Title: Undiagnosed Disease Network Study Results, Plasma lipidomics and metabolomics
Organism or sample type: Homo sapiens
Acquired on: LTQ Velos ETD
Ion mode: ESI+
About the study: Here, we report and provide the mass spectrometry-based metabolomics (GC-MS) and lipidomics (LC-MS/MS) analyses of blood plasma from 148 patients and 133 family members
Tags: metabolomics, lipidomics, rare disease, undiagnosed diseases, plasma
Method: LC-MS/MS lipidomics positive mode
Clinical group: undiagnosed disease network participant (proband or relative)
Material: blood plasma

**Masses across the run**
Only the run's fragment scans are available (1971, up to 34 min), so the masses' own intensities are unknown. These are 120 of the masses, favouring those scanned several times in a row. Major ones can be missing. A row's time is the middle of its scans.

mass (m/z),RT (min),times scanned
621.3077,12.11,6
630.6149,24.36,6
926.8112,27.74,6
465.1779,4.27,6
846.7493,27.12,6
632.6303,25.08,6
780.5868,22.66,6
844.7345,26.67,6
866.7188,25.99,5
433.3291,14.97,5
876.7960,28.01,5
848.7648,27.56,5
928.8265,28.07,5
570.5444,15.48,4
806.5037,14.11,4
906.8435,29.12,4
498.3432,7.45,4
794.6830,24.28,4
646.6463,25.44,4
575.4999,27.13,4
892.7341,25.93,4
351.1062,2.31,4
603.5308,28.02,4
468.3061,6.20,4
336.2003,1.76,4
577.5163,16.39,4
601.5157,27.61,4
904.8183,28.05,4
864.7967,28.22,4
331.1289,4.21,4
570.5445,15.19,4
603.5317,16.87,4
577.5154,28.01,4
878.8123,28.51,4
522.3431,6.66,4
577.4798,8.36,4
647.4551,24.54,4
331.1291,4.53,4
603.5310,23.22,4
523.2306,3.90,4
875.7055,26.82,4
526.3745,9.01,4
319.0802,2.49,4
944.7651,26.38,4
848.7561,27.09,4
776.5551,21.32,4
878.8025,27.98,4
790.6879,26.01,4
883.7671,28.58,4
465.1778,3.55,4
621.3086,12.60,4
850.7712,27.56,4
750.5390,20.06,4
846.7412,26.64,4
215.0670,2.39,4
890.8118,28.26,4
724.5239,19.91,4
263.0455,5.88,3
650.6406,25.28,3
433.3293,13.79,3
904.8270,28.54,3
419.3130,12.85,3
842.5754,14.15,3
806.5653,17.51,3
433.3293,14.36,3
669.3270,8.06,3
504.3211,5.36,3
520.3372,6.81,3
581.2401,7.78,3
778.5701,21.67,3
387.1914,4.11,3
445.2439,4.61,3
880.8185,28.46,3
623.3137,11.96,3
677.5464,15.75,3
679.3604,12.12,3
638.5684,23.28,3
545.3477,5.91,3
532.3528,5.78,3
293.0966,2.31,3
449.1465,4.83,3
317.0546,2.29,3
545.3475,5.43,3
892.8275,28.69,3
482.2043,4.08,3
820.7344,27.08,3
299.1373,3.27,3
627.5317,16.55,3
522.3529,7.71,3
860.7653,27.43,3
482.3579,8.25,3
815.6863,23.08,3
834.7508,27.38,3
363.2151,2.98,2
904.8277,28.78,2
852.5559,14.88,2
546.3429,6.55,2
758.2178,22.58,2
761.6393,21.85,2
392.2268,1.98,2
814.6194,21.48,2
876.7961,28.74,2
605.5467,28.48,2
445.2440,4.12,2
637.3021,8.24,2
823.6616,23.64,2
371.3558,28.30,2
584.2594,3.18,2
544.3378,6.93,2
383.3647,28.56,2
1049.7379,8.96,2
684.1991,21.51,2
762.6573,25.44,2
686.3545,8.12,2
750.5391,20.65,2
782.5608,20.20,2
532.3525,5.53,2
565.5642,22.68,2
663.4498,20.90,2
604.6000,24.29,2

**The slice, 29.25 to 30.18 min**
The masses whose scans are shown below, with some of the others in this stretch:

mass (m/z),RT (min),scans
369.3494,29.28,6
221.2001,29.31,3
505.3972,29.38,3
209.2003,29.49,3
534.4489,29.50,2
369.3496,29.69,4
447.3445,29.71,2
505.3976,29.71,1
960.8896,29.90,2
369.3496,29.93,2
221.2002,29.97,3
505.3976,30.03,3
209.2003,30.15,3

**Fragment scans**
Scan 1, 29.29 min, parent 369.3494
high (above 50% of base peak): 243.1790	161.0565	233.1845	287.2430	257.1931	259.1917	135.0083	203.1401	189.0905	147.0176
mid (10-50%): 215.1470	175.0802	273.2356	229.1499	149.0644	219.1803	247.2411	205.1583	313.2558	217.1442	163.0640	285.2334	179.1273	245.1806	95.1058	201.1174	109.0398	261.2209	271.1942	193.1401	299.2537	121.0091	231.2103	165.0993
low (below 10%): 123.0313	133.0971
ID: The ion is C27H45+. This scan alone may not settle the call. Much of the strong signal is not assigned to this ion.

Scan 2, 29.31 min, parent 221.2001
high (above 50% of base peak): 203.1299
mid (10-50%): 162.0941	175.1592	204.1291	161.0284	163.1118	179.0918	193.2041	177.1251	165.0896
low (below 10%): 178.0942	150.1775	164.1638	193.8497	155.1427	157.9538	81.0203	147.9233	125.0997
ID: Mass differences fit C2H6O to 175.1592. No confident formula. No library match.

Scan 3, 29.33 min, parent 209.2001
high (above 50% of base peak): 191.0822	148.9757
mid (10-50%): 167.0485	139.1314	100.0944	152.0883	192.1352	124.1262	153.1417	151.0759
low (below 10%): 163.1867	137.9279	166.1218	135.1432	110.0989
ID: The ion is C13H25N2+. This scan alone may not settle the call. Much of the strong signal is not assigned to this ion.

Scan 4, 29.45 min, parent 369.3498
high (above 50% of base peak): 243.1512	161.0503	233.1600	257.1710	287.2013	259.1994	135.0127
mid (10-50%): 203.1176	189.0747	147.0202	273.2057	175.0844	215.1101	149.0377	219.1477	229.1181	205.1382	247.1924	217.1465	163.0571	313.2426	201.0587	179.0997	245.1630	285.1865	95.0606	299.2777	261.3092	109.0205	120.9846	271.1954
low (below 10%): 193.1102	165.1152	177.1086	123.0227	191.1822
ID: The ion is C27H45+. This scan alone may not settle the call. Much of the strong signal is not assigned to this ion.

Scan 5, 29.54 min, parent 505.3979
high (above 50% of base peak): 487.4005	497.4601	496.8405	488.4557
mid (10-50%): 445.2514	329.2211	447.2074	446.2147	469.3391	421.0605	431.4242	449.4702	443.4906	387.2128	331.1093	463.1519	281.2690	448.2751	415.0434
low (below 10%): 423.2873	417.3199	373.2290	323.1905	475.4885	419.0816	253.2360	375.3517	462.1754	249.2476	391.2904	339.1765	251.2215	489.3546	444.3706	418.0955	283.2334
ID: Best ion formula, uncertain: C30H53N2O4+. This scan alone may not settle the call. Much of the strong signal is not assigned to this ion.

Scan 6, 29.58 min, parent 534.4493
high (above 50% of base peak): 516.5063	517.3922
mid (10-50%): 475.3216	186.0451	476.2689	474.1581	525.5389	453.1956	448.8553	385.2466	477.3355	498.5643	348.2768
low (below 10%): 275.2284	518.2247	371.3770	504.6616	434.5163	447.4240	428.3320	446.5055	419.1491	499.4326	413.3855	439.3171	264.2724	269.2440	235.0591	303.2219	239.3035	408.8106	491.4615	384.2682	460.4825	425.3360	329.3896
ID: Best ion formula, uncertain: C33H60NO4+. This scan alone may not settle the call. Much of the strong signal is not assigned to this ion.

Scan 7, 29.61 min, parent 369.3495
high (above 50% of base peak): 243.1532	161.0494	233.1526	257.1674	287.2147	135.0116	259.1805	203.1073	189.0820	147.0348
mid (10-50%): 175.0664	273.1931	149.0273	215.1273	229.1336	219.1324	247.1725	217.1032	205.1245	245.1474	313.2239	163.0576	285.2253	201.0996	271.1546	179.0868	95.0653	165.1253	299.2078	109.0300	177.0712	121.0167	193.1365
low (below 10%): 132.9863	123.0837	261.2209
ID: The ion is C27H45+. This scan alone may not settle the call. Much of the strong signal is not assigned to this ion.

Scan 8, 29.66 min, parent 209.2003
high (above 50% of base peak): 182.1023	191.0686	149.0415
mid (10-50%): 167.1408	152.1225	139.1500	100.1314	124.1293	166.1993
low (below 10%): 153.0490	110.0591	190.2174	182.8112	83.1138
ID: The ion is C13H25N2+. This scan alone may not settle the call. Much of the strong signal is not assigned to this ion.

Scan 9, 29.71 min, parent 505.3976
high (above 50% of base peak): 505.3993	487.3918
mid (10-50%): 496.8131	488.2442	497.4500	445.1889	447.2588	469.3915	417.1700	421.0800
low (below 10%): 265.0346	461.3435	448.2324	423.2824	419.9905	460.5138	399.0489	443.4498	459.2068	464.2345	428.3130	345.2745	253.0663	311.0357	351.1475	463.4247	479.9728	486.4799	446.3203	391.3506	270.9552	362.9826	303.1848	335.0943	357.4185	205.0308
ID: Best ion formula, uncertain: C30H53N2O4+. This scan alone may not settle the call.

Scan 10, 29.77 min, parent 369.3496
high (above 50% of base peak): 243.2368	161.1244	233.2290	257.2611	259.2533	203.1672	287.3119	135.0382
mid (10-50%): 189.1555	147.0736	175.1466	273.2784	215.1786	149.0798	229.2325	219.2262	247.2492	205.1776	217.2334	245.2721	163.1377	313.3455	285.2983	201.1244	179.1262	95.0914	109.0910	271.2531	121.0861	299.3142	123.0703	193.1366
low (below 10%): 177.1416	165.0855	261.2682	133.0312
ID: Best ion formula, uncertain: C27H45+. This scan alone may not settle the call. Much of the strong signal is not assigned to this ion.

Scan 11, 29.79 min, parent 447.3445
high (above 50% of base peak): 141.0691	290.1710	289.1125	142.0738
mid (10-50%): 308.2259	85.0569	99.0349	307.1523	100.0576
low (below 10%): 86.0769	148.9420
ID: Best ion formula, uncertain: C28H47O4+. Much of the strong signal is not assigned to this ion.

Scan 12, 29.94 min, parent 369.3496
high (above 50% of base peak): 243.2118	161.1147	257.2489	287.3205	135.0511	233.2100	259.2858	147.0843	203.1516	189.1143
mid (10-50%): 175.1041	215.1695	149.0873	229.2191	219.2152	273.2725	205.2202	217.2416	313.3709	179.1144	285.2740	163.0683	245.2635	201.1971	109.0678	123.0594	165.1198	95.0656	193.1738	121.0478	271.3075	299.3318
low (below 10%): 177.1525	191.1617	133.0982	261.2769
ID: Best ion formula, uncertain: C27H45+. This scan alone may not settle the call. Much of the strong signal is not assigned to this ion.

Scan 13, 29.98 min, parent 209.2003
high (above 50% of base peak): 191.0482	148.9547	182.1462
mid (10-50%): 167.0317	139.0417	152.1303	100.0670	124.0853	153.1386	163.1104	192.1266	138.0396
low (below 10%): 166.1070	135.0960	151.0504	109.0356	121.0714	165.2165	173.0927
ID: The ion is C13H25N2+. This scan alone may not settle the call. Much of the strong signal is not assigned to this ion.

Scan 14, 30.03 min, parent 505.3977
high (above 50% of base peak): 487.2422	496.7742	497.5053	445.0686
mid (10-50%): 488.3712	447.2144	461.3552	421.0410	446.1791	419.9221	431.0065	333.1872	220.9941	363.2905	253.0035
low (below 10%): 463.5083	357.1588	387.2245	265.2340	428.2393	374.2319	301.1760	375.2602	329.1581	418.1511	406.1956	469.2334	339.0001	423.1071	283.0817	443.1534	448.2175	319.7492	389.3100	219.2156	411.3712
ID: Best ion formula, uncertain: C30H53N2O4+. This scan alone may not settle the call. Much of the strong signal is not assigned to this ion.

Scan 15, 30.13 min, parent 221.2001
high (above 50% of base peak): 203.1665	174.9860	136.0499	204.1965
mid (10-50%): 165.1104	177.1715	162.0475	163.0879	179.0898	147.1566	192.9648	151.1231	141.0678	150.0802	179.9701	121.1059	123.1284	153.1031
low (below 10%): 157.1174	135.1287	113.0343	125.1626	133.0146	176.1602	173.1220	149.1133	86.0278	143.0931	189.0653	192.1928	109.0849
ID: Best ion formula, uncertain: C14H25N2+. Much of the strong signal is not assigned to this ion.

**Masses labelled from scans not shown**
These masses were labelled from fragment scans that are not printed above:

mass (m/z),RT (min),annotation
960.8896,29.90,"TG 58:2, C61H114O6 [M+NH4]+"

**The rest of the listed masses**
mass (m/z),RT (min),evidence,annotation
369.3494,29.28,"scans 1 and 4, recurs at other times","probably C27H45+ (the spectrum may be mixed) (perhaps background, or a peak's tail)"
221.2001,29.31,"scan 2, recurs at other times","no label (perhaps background, or a peak's tail)"
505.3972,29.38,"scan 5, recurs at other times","tentatively C30H53N2O4+ (the spectrum may be mixed) (perhaps background, or a peak's tail)"
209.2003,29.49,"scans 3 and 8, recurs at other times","probably C13H25N2+ (the spectrum may be mixed) (perhaps background, or a peak's tail)"
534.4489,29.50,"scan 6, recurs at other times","tentatively C33H60NO4+ (the spectrum may be mixed) (perhaps background, or a peak's tail)"
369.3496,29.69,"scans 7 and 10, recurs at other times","probably C27H45+ (the spectrum may be mixed) (perhaps background, or a peak's tail)"
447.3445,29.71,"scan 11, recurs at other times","tentatively C28H47O4+ (the spectrum may be mixed) (perhaps background, or a peak's tail)"
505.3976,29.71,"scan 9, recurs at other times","tentatively C30H53N2O4+ (perhaps background, or a peak's tail)"
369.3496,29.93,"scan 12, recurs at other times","tentatively C27H45+ (the spectrum may be mixed) (perhaps background, or a peak's tail)"
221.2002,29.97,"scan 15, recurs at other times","tentatively C14H25N2+ (the spectrum may be mixed) (perhaps background, or a peak's tail)"
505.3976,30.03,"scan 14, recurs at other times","tentatively C30H53N2O4+ (the spectrum may be mixed) (perhaps background, or a peak's tail)"
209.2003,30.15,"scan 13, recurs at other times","probably C13H25N2+ (the spectrum may be mixed) (perhaps background, or a peak's tail)"